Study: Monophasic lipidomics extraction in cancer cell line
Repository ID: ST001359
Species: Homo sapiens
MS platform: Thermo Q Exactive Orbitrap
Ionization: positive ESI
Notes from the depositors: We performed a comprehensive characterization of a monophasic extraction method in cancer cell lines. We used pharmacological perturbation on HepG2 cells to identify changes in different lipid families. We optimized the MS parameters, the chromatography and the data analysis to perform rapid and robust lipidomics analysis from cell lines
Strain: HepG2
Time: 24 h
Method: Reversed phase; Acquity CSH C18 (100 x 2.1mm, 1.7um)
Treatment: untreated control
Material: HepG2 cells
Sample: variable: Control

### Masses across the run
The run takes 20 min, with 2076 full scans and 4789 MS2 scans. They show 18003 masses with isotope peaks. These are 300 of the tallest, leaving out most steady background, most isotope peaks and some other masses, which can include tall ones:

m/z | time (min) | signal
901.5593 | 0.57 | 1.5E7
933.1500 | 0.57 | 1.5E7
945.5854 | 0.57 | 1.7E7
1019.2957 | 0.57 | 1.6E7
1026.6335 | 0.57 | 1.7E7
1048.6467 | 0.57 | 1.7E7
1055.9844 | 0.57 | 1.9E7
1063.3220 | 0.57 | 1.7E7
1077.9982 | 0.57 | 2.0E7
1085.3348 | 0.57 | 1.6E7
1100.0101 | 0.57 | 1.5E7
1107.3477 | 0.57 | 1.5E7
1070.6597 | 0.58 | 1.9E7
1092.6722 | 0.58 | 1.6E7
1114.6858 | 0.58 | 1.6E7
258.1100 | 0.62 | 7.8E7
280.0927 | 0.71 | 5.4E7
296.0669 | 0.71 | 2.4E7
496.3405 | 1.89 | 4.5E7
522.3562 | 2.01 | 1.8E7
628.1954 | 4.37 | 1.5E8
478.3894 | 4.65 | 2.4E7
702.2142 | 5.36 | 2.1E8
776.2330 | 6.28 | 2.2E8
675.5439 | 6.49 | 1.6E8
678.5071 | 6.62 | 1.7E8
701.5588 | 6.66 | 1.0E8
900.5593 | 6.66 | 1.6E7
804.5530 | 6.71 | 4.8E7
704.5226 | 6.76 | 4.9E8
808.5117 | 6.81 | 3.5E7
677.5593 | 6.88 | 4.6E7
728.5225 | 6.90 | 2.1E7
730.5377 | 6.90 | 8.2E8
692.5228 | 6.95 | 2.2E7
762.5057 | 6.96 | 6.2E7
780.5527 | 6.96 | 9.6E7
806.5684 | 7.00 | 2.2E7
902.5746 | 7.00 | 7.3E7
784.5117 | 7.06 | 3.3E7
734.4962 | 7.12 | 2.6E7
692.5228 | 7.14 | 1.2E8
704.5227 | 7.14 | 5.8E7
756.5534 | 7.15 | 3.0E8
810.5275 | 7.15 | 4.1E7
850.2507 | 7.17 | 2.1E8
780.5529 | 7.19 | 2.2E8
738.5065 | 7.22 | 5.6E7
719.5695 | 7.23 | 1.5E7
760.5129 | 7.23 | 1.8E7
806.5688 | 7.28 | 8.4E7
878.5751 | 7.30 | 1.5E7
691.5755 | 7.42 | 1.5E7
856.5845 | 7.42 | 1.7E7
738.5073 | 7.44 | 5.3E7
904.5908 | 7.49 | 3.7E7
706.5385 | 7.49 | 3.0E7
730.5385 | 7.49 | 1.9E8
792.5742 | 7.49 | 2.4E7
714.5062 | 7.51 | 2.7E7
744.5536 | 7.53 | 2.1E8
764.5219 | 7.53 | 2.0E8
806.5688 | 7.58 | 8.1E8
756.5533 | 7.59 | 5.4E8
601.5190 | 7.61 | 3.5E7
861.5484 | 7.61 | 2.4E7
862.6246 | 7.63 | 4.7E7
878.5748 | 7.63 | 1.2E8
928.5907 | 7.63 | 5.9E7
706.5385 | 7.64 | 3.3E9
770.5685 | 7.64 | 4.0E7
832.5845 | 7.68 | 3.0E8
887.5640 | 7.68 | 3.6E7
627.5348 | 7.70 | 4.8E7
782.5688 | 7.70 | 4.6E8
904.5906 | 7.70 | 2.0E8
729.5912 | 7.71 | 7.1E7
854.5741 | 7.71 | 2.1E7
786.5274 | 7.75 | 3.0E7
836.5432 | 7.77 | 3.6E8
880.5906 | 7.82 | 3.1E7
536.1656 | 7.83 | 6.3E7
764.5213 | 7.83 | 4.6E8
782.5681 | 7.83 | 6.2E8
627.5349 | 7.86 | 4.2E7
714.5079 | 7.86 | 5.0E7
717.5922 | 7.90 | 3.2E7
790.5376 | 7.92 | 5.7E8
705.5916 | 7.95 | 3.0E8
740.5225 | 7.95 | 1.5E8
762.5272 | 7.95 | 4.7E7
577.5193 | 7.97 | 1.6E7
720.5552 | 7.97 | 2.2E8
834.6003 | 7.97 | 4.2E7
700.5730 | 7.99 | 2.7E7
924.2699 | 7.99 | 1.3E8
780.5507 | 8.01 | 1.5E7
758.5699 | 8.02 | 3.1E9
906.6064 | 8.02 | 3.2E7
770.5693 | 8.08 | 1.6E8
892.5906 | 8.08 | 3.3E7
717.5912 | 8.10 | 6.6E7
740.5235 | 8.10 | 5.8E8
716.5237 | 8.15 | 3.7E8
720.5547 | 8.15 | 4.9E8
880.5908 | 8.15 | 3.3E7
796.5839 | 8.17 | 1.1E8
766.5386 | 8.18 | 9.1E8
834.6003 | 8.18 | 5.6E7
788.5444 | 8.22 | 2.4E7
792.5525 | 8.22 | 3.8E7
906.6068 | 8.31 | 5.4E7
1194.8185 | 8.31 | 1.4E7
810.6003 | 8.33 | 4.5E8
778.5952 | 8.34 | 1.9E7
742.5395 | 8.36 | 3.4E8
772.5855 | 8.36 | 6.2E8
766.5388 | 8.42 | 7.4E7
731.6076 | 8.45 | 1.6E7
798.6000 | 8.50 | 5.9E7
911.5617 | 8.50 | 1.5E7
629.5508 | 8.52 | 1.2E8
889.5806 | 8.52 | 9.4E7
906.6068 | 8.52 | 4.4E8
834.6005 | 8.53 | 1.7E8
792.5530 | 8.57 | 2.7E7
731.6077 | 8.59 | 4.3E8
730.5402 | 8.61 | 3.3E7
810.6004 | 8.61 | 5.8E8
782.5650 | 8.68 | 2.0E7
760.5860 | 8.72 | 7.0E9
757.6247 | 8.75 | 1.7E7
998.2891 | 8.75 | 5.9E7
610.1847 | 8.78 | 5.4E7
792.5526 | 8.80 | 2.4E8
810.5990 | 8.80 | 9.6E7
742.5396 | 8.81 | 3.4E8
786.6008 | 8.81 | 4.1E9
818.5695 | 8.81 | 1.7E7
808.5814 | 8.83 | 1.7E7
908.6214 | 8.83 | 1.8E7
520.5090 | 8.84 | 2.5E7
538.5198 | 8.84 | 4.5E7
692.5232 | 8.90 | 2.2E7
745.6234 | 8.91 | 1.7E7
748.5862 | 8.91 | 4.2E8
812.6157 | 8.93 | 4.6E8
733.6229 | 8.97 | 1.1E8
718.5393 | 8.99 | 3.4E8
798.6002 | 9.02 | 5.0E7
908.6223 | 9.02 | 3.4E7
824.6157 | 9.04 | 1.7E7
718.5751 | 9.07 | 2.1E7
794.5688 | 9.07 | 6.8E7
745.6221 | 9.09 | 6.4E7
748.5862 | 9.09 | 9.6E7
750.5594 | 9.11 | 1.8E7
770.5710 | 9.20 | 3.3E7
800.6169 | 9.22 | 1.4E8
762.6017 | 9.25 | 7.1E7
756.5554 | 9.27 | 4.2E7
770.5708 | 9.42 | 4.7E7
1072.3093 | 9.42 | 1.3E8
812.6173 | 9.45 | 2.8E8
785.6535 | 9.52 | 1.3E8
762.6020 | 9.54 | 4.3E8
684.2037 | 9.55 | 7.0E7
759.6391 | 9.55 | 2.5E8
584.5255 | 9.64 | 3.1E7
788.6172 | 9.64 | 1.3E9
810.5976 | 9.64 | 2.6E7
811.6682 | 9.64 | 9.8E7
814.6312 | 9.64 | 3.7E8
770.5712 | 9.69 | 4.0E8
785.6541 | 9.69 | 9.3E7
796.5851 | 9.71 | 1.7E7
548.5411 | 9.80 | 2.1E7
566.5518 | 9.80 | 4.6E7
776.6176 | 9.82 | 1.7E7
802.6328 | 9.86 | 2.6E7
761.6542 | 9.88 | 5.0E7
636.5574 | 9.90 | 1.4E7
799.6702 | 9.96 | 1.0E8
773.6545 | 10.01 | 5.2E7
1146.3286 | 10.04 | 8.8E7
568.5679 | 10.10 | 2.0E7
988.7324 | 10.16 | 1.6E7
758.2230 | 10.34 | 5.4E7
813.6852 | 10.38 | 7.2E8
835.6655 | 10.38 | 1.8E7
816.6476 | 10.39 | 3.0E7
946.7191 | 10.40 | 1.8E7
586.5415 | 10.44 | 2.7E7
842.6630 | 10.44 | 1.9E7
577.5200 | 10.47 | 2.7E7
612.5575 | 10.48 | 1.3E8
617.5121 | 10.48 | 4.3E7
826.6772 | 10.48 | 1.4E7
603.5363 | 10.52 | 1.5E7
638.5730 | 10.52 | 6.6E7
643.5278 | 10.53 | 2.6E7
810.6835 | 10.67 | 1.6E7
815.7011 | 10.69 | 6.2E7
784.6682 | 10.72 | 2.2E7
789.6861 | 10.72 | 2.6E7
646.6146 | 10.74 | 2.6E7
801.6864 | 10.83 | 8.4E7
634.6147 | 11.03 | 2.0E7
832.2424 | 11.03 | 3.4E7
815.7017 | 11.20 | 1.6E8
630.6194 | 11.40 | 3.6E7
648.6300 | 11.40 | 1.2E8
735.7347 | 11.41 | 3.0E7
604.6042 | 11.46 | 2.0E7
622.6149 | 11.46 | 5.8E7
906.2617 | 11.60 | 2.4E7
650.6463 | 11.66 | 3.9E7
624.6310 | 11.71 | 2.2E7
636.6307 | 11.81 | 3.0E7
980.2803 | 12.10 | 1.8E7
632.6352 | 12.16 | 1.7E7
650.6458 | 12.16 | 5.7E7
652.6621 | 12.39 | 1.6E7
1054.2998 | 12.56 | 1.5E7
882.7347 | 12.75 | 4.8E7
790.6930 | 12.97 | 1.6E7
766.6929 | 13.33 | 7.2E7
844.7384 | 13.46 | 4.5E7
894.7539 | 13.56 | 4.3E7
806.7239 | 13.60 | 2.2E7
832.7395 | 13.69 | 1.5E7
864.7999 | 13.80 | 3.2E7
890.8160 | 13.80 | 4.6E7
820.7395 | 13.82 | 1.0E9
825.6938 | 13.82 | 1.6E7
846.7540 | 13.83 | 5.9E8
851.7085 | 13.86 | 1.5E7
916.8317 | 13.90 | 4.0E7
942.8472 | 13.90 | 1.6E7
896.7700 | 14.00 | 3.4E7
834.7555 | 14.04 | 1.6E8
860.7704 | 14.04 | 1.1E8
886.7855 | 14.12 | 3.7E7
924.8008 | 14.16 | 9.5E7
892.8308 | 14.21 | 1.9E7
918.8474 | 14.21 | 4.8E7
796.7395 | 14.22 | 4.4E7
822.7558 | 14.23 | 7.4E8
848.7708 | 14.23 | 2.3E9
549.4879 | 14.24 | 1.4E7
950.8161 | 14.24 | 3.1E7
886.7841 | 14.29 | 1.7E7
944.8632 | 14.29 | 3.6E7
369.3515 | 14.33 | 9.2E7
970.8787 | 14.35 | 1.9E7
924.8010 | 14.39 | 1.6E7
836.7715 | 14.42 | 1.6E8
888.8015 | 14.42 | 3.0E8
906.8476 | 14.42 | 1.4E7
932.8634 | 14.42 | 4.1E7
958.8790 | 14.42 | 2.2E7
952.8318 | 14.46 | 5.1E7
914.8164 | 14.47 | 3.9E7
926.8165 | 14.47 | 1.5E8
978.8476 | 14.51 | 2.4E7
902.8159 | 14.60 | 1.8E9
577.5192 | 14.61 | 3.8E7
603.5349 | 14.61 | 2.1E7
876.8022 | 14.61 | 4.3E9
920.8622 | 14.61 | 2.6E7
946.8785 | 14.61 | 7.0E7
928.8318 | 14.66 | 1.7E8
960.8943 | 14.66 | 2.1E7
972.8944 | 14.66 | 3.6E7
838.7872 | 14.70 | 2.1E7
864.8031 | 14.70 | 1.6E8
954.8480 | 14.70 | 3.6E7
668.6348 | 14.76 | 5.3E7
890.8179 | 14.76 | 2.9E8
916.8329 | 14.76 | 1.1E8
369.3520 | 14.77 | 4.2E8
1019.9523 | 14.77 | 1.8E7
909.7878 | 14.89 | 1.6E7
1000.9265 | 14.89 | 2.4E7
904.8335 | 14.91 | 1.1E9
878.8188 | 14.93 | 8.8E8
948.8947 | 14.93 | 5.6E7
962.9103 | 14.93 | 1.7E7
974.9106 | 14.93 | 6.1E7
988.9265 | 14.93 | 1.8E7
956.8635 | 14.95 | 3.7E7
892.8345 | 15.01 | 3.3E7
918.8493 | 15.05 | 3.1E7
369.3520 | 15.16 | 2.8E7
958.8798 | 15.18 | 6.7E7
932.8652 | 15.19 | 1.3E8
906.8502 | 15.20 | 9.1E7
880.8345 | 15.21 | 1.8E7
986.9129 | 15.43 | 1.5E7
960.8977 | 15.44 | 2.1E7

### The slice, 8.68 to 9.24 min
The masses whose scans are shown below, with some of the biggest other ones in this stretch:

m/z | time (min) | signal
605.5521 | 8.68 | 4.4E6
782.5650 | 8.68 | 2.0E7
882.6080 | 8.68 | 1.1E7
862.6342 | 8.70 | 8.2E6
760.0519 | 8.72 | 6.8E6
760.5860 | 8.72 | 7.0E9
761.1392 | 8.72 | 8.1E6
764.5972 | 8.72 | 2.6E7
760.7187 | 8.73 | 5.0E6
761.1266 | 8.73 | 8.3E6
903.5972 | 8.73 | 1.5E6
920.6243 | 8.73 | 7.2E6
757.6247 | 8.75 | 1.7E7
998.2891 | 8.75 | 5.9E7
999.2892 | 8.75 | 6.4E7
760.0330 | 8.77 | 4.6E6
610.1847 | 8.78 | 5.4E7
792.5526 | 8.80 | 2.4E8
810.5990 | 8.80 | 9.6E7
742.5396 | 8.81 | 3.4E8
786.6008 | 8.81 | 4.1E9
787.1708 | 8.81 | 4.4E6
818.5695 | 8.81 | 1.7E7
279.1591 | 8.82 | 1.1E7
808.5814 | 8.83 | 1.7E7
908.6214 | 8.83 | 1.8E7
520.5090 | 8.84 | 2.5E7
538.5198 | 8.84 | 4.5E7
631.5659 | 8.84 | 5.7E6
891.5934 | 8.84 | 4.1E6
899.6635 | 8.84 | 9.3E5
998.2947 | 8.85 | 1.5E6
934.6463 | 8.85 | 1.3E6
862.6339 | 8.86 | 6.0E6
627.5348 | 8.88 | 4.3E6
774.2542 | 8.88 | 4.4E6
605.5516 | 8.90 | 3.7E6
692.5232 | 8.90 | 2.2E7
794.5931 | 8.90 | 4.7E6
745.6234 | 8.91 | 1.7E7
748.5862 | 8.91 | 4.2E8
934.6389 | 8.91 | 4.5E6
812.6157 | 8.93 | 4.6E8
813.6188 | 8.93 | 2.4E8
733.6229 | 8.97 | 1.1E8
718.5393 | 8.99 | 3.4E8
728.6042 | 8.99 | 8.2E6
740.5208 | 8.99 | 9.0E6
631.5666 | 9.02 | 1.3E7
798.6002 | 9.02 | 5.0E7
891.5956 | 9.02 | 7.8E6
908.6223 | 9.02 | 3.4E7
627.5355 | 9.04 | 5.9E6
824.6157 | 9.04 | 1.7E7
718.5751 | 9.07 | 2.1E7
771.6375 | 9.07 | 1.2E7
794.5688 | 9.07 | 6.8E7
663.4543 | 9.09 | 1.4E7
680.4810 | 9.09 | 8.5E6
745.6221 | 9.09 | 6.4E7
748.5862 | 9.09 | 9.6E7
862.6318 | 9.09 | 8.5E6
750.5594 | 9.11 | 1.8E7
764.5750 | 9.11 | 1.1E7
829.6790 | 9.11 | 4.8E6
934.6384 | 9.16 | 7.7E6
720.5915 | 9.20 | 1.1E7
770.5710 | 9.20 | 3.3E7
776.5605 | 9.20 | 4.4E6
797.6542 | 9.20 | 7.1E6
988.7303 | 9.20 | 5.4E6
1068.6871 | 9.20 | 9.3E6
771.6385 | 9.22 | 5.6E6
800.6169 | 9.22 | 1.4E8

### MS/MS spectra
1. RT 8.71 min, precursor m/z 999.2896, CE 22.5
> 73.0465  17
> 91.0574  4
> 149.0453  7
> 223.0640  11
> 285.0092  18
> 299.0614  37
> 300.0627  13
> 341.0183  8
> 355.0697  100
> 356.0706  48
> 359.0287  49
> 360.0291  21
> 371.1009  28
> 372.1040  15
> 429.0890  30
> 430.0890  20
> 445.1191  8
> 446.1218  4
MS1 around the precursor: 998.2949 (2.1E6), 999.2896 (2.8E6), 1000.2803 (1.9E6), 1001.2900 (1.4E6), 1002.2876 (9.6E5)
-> Likely siloxane background ion.

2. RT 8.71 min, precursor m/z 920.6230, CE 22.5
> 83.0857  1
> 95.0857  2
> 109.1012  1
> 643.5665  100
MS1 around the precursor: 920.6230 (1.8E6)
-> C48H91NO13P+; most likely C48H87O13P as [M+NH4]+. No structure assigned.
Peak formulas, by exact mass:
- 643.5665 C42H75O4+

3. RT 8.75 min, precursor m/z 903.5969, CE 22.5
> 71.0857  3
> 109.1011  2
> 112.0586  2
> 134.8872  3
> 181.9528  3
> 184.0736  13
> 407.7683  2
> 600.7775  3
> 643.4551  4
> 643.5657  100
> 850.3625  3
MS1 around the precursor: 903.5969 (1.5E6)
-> Appears at about the same time as scan 2, and the two masses fit one molecule, C48H87O13P, as [M+NH4]+ there and [M+H]+ here. [M+H]+ of PI 39:3, C48H87O13P.
Peak formulas, by exact mass:
- 643.5657 C42H75O4+
- 643.4551 C32H68O10P+

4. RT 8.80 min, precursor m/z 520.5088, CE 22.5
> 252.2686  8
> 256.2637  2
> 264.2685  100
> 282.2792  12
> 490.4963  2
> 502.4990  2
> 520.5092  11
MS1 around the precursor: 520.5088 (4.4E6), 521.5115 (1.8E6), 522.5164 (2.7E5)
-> [M+H-H2O]+ of Cer 18:1;O2/16:0, C34H67NO3 (rule-based lipid annotation).
Peak formulas, by exact mass:
- 520.5092 C34H66NO2+ precursor
- 282.2792 C18H36NO+
- 264.2685 C18H34N+
- 252.2686 C17H34N+

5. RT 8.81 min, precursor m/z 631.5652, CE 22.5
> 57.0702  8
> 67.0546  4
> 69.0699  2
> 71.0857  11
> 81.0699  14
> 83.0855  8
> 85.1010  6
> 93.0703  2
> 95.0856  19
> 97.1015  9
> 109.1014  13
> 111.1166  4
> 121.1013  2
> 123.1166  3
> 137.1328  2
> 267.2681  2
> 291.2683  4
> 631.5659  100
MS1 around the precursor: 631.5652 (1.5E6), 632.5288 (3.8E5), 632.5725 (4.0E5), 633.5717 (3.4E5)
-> Tentative composition C41H75O4+.
Peak formulas, by exact mass:
- 631.5659 C41H75O4+ precursor
- 291.2683 C20H35O+
- 267.2681 C18H35O+
- 137.1328 C10H17+
- 123.1166 C9H15+
- 121.1013 C9H13+
- 111.1166 C8H15+
- 109.1014 C8H13+
- 97.1015 C7H13+
- 95.0856 C7H11+
- 93.0703 C7H9+
- 85.1010 C6H13+
- 83.0855 C6H11+
- 81.0699 C6H9+
- 71.0857 C5H11+
- 69.0699 C5H9+
- 67.0546 C5H7+
- 57.0702 C4H9+

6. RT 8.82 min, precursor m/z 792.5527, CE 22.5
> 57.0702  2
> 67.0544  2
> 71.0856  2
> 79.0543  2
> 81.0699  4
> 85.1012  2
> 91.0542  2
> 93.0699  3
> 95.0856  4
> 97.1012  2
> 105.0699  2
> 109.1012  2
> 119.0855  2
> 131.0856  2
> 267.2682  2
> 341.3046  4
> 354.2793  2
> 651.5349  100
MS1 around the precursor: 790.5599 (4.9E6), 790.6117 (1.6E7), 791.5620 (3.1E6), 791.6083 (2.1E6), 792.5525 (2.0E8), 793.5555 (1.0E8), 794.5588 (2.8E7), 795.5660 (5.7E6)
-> PE 40:6, C45H78NO8P, [M+H]+; phosphatidylethanolamine by its class-specific fragments. Only the total of carbons and double bonds is known.
Peak formulas, by exact mass:
- 651.5349 C43H71O4+
- 95.0856 C7H11+

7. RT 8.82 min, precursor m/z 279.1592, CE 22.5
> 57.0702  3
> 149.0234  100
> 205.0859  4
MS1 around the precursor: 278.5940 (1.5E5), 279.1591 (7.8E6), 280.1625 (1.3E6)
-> C16H23O4+; most likely C16H22O4 as [M+H]+. No structure assigned.
Possible structures for C16H22O4 [M+H]+ (probability):
- Dibutyl phthalate, CCCCOC(=O)c1ccccc1C(=O)OCCCC 0.44
- Diisobutyl phthalate, CC(C)COC(=O)c1ccccc1C(=O)OCC(C)C 0.08
- Butyl isobutyl phthalate, CCCCOC(=O)c1ccccc1C(=O)OCC(C)C 0.07
- Octyl hydrogen phthalate, CCCCCCCCOC(=O)c1ccccc1C(=O)O 0.06
- other 0.35
Peak formulas, by exact mass:
- 149.0234 C8H5O3+

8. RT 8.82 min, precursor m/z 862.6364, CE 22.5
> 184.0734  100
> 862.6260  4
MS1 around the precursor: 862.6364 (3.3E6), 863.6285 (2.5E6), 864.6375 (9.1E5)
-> C50H89NO8P+; most likely C50H88NO8P as [M+H]+. No structure assigned. A better scan would help confirm this.
Peak formulas, by exact mass:
- 862.6260 C50H89NO8P+ precursor
- 184.0734 C5H15NO4P+

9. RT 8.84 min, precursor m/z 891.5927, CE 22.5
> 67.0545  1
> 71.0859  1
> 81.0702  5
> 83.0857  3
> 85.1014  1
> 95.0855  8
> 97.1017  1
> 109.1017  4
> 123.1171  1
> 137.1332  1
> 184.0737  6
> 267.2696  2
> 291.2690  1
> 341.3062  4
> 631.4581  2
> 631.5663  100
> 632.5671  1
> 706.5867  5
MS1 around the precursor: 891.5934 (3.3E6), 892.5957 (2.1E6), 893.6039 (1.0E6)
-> Tentatively the lipid PI 38:2 (C47H87O13P, [M+H]+).
Peak formulas, by exact mass:
- 631.5663 C41H75O4+
- 95.0855 C7H11+
- 81.0702 C6H9+

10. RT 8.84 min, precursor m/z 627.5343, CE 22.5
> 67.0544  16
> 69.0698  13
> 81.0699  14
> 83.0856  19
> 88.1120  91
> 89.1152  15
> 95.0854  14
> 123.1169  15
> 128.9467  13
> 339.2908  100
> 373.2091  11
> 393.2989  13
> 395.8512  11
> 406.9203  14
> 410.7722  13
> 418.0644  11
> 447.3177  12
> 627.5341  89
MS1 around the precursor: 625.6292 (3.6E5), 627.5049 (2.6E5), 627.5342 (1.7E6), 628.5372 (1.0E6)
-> The ion is C39H72NaO4+. Another ion of the same compound would help confirm this.
Peak formulas, by exact mass:
- 627.5341 C39H72NaO4+ precursor
- 339.2908 C21H39O3+
- 123.1169 C9H15+
- 95.0854 C7H11+
- 83.0856 C6H11+
- 81.0699 C6H9+
- 69.0698 C5H9+
- 67.0544 C5H7+

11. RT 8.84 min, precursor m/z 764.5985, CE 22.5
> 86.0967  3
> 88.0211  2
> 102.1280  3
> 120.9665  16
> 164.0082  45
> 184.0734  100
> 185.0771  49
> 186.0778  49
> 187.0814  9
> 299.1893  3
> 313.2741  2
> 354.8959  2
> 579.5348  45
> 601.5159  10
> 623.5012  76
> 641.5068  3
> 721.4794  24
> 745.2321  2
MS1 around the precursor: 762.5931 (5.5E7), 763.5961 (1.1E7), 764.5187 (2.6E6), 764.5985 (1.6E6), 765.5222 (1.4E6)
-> Tentative composition C43H84NNaO6P+. Another ion of the same compound would help confirm this. The spectrum may be mixed.
Peak formulas, by exact mass:
- 164.0082 C2H8NNaO4P+

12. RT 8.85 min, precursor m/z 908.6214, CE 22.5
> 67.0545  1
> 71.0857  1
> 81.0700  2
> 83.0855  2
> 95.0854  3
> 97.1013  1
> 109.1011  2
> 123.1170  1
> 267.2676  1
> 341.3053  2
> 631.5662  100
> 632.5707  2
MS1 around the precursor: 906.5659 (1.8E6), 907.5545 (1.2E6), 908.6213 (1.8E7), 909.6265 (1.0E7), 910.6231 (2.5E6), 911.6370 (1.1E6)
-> Comes out with scan 9, and the two masses fit one molecule, C47H87O13P, as [M+H]+ there and [M+NH4]+ here. phosphatidylinositol; PI 38:2; C47H87O13P; [M+NH4]+. Only the total of carbons and double bonds is known.
Peak formulas, by exact mass:
- 631.5662 C41H75O4+

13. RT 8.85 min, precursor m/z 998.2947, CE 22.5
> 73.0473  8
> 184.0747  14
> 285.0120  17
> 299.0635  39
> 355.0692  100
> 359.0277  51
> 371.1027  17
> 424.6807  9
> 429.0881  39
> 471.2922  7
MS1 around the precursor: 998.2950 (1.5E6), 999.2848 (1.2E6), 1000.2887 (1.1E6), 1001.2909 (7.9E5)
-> Likely siloxane background ion.

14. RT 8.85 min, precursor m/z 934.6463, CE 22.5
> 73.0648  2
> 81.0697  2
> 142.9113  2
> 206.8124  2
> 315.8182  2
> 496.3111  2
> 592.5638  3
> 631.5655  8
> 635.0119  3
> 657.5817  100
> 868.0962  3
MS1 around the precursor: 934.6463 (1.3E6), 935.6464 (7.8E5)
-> C49H93NO13P+; most likely C49H89O13P as [M+NH4]+. No structure assigned.
Peak formulas, by exact mass:
- 657.5817 C43H77O4+
- 631.5655 C41H75O4+

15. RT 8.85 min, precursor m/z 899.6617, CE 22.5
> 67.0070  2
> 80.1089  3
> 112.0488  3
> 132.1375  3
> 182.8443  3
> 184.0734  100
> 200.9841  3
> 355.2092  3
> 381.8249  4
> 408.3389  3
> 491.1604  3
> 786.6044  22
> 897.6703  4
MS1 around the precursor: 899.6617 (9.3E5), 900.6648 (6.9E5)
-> Tentative composition C48H97KN2O8P+. Another ion of the same compound would help confirm this.

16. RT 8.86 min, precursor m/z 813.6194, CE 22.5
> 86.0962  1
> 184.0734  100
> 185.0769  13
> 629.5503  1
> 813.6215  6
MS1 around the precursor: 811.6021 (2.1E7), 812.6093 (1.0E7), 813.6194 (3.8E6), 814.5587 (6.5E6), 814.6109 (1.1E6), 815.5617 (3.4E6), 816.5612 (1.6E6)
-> Probably PC 38:3, C46H86NO8P, as [M+H]+. The selected precursor is its M+1 isotope peak.

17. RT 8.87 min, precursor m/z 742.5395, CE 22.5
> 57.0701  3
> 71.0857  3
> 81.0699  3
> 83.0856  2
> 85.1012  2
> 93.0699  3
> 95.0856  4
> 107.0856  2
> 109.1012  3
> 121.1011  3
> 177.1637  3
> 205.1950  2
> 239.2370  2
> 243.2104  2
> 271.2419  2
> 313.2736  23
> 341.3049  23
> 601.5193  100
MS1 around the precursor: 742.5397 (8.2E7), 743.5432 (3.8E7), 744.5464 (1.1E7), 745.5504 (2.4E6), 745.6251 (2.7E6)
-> phosphatidylethanolamine; PE 36:3; C41H76NO8P; [M+H]+. Only the total of carbons and double bonds is known.
Peak formulas, by exact mass:
- 601.5193 C39H69O4+
- 341.3049 C21H41O3+
- 313.2736 C19H37O3+
- 95.0856 C7H11+

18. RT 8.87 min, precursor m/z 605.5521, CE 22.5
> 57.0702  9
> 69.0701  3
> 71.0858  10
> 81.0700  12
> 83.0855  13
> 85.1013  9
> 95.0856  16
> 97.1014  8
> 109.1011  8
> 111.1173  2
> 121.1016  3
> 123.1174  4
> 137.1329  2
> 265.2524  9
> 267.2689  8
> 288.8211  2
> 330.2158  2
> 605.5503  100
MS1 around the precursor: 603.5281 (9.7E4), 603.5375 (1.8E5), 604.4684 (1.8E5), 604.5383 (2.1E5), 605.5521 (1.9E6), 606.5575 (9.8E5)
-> The ion is C39H73O4+.
Peak formulas, by exact mass:
- 605.5503 C39H73O4+ precursor
- 267.2689 C18H35O+
- 265.2524 C18H33O+
- 137.1329 C10H17+
- 123.1174 C9H15+
- 121.1016 C9H13+
- 111.1173 C8H15+
- 109.1011 C8H13+
- 97.1014 C7H13+
- 95.0856 C7H11+
- 85.1013 C6H13+
- 83.0855 C6H11+
- 81.0700 C6H9+
- 71.0858 C5H11+
- 69.0701 C5H9+
- 57.0702 C4H9+

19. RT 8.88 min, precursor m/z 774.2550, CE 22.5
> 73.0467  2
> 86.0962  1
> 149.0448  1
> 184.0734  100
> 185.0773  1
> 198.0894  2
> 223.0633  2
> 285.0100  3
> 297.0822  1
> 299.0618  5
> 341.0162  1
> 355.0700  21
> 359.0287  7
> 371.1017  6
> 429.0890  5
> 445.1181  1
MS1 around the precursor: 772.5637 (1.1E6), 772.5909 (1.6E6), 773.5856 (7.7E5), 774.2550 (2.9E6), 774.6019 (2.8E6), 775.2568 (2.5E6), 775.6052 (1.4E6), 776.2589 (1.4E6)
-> Likely siloxane background ion. The spectrum may be mixed.

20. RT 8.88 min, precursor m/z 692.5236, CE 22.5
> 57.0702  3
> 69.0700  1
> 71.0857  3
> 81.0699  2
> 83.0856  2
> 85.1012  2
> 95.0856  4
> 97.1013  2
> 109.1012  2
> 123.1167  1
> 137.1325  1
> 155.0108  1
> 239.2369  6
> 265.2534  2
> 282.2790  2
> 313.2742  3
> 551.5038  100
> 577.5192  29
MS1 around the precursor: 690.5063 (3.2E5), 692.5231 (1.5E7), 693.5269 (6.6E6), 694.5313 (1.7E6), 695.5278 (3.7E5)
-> [M+H]+ of PE 32:0, C37H74NO8P (rule-based lipid annotation). Sum composition; the individual chains are not resolved.
Peak formulas, by exact mass:
- 551.5038 C35H67O4+
- 239.2369 C16H31O+
- 95.0856 C7H11+

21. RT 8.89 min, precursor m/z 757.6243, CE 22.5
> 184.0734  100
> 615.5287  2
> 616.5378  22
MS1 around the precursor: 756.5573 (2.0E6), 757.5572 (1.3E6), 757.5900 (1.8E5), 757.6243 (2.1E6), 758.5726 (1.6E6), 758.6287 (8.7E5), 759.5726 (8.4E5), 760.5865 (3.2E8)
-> Probably SM 38:2;O2, C43H85N2O6P, as [M+H]+.
Peak formulas, by exact mass:
- 184.0734 C5H15NO4P+

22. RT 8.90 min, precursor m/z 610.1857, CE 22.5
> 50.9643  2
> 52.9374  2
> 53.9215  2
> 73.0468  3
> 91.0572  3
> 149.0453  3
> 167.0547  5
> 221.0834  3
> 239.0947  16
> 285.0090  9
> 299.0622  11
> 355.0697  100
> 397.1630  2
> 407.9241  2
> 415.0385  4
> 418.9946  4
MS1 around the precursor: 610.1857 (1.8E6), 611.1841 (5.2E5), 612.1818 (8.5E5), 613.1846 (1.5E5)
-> Likely siloxane background ion.

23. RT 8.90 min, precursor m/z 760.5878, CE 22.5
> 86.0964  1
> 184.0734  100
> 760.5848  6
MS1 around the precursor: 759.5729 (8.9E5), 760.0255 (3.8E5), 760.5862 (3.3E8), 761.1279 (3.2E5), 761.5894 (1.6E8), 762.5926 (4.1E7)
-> C42H83NO8P+; most likely C42H82NO8P as [M+H]+. No structure assigned. Likely class: Glycerophospholipids.
Peak formulas, by exact mass:
- 760.5848 C42H83NO8P+ precursor
- 184.0734 C5H15NO4P+

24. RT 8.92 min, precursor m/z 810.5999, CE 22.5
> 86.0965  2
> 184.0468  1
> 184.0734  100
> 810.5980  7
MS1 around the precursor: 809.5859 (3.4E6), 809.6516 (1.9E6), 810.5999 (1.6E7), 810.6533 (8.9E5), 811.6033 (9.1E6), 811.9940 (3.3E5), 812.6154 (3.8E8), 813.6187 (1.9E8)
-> C46H85NO8P+; most likely C46H84NO8P as [M+H]+. No structure assigned.
Peak formulas, by exact mass:
- 810.5980 C46H85NO8P+ precursor
- 184.0734 C5H15NO4P+

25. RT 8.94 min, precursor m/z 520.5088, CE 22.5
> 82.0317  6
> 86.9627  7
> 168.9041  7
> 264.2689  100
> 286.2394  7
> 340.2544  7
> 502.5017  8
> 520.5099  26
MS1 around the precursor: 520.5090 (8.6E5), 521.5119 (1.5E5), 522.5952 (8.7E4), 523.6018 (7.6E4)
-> Tentative composition C34H66NO2+.
Peak formulas, by exact mass:
- 520.5099 C34H66NO2+ precursor
- 264.2689 C18H34N+

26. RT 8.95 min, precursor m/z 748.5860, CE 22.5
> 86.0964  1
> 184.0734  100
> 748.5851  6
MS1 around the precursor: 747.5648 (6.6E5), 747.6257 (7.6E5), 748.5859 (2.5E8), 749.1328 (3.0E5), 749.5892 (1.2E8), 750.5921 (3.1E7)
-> C41H83NO8P+; most likely C41H82NO8P as [M+H]+. No structure assigned.
Peak formulas, by exact mass:
- 748.5851 C41H83NO8P+ precursor
- 184.0734 C5H15NO4P+

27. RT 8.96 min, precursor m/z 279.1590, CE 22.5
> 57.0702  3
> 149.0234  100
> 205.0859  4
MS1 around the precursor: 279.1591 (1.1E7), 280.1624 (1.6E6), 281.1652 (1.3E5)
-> C16H23O4+; most likely C16H22O4 as [M+H]+. No structure assigned.
Possible structures for C16H22O4 [M+H]+ (probability):
- Dibutyl phthalate, CCCCOC(=O)c1ccccc1C(=O)OCCCC 0.44
- Diisobutyl phthalate, CC(C)COC(=O)c1ccccc1C(=O)OCC(C)C 0.08
- Butyl isobutyl phthalate, CCCCOC(=O)c1ccccc1C(=O)OCC(C)C 0.06
- Octyl hydrogen phthalate, CCCCCCCCOC(=O)c1ccccc1C(=O)O 0.05
- other 0.37
Peak formulas, by exact mass:
- 149.0234 C8H5O3+

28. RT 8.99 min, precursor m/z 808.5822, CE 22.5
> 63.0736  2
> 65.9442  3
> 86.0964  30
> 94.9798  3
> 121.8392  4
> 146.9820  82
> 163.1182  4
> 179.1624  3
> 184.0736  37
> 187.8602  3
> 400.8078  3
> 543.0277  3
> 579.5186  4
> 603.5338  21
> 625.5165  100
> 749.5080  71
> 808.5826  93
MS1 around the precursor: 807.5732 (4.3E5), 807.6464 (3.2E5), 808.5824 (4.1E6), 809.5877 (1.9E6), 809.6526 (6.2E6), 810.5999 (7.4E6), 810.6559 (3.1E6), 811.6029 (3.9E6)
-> C44H84NNaO8P+; most likely C44H84NO8P as [M+Na]+. No structure assigned.
Peak formulas, by exact mass:
- 808.5826 C44H84NNaO8P+ precursor
- 749.5080 C41H75NaO8P+ (loss of C3H9N)
- 146.9820 C2H5NaO4P+
- 86.0964 C5H12N+

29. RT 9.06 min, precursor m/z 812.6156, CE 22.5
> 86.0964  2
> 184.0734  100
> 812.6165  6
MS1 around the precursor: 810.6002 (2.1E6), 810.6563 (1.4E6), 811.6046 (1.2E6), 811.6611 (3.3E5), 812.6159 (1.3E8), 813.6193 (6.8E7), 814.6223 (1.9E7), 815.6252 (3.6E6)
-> C46H87NO8P+; most likely C46H86NO8P as [M+H]+. No structure assigned.
Peak formulas, by exact mass:
- 812.6165 C46H87NO8P+ precursor
- 184.0734 C5H15NO4P+

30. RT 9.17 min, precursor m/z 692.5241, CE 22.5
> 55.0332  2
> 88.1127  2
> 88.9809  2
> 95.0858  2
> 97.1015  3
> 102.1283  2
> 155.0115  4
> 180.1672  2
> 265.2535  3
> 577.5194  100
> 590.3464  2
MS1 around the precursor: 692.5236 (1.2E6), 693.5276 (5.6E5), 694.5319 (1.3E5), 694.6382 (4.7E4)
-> The ion is C37H75NO8P+.

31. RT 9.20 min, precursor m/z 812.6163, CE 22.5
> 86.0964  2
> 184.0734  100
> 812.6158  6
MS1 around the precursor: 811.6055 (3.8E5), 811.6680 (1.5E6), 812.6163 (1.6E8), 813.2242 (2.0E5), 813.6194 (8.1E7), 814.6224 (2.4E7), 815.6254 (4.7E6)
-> C46H87NO8P+; most likely C46H86NO8P as [M+H]+. No structure assigned.
Peak formulas, by exact mass:
- 812.6158 C46H87NO8P+ precursor
- 184.0734 C5H15NO4P+

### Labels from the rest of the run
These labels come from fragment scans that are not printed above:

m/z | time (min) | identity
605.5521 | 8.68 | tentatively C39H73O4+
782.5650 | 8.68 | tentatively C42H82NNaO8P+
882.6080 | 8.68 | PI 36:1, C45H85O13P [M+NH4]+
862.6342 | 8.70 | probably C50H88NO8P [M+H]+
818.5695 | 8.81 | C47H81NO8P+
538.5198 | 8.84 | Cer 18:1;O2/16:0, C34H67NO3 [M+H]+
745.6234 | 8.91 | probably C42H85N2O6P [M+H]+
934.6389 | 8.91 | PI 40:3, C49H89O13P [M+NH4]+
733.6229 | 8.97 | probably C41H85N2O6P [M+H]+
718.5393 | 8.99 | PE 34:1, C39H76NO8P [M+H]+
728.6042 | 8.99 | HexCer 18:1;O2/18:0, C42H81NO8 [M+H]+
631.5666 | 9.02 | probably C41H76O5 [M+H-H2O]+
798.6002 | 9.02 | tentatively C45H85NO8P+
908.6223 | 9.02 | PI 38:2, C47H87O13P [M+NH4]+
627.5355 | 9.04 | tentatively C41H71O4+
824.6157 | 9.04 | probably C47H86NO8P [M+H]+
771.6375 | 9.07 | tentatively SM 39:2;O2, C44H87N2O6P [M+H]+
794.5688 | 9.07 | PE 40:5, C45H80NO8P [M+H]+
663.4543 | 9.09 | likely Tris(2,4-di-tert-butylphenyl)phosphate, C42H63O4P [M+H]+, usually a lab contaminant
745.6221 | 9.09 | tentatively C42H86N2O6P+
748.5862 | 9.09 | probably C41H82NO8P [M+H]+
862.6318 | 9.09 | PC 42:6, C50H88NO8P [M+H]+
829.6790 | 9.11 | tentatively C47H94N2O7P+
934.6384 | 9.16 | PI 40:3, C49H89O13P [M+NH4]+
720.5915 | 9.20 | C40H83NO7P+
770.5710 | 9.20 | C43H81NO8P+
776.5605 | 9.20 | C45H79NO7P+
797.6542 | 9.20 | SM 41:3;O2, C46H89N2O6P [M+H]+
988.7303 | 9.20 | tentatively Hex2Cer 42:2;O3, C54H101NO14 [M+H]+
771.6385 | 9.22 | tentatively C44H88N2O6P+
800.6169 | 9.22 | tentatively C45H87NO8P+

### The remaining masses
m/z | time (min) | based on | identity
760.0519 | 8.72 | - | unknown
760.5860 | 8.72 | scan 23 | probably C42H82NO8P [M+H]+
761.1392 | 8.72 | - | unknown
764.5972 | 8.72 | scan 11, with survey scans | probably an isotope peak of 760.5860, and not the ion that its scan alone suggests
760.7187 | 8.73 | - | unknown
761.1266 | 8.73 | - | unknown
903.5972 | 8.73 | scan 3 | PI 39:3, C48H87O13P [M+H]+
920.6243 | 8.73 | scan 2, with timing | probably [M+NH4]+ of the molecule that gives 903.5972 (PI 39:3)
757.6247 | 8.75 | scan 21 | likely SM 38:2;O2, C43H85N2O6P [M+H]+
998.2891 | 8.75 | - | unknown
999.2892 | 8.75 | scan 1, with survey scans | probably an isotope peak of 998.2891
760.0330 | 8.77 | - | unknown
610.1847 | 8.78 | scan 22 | probably a siloxane background ion
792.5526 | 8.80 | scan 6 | PE 40:6, C45H78NO8P [M+H]+
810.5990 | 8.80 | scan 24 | probably C46H84NO8P [M+H]+
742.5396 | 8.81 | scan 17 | PE 36:3, C41H76NO8P [M+H]+
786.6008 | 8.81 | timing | probably [M+H]+ of the molecule that gives 808.5814 (C44H84NO8P)
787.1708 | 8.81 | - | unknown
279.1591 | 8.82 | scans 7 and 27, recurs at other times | probably C16H22O4 [M+H]+ (perhaps background, or a peak's tail)
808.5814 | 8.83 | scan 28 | probably C44H84NO8P [M+Na]+
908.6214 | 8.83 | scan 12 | PI 38:2, C47H87O13P [M+NH4]+
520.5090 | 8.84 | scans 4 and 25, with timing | probably [M+H-H2O]+ of the molecule that gives 538.5198 (Cer 18:1;O2/16:0)
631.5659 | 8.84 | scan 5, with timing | C41H75O4+, probably an in-source fragment of the molecule that gives 908.6214 (PI 38:2)
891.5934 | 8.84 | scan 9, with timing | probably [M+H]+ of the molecule that gives 908.6214 (PI 38:2)
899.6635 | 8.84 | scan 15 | tentatively C48H97KN2O8P+
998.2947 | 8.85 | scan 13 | probably a siloxane background ion
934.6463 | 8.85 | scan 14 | probably C49H89O13P [M+NH4]+
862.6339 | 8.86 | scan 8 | probably C50H88NO8P [M+H]+
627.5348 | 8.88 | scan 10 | probably C39H72NaO4+
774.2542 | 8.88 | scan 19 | probably a siloxane background ion
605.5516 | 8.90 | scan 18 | C39H73O4+
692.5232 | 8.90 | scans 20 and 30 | PE 32:0, C37H74NO8P [M+H]+
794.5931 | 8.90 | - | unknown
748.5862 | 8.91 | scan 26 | probably C41H82NO8P [M+H]+
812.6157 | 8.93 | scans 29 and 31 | probably C46H86NO8P [M+H]+
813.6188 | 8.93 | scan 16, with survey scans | probably an isotope peak of 812.6157
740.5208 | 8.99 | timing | probably [M+Na]+ of the molecule that gives 718.5393 (PE 34:1)
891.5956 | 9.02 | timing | probably [M+H]+ of the molecule that gives 908.6223 (PI 38:2)
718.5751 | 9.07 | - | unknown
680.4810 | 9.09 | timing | probably [M+NH4]+ of the molecule that gives 663.4543 (likely Tris(2,4-di-tert-butylphenyl)phosphate), usually a lab contaminant
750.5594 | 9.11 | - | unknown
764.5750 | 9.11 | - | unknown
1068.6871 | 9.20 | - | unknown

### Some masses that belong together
- At 8.73 min, 2 masses probably come from one molecule, PI 39:3 (C48H87O13P): 903.5972 [M+H]+ and 920.6243 [M+NH4]+.
- At 8.83 min, 3 masses probably come from one molecule, PI 38:2 (C47H87O13P): 908.6214 [M+NH4]+, 891.5934 [M+H]+ and 631.5659 fragment.
- At 8.83 min, 2 masses probably come from one molecule, C44H84NO8P: 808.5814 [M+Na]+ and 786.6008 [M+H]+.
- At 8.84 min, 2 masses probably come from one molecule, Cer 18:1;O2/16:0 (C34H67NO3): 538.5198 [M+H]+ and 520.5090 [M+H-H2O]+.
- At 8.99 min, 2 masses probably come from one molecule, PE 34:1 (C39H76NO8P): 718.5393 [M+H]+ and 740.5208 [M+Na]+.
- At 9.02 min, 2 masses probably come from one molecule, PI 38:2 (C47H87O13P): 908.6223 [M+NH4]+ and 891.5956 [M+H]+.
- At 9.09 min, 2 masses probably come from one molecule, likely Tris(2,4-di-tert-butylphenyl)phosphate (C42H63O4P), usually a lab contaminant: 663.4543 [M+H]+ and 680.4810 [M+NH4]+.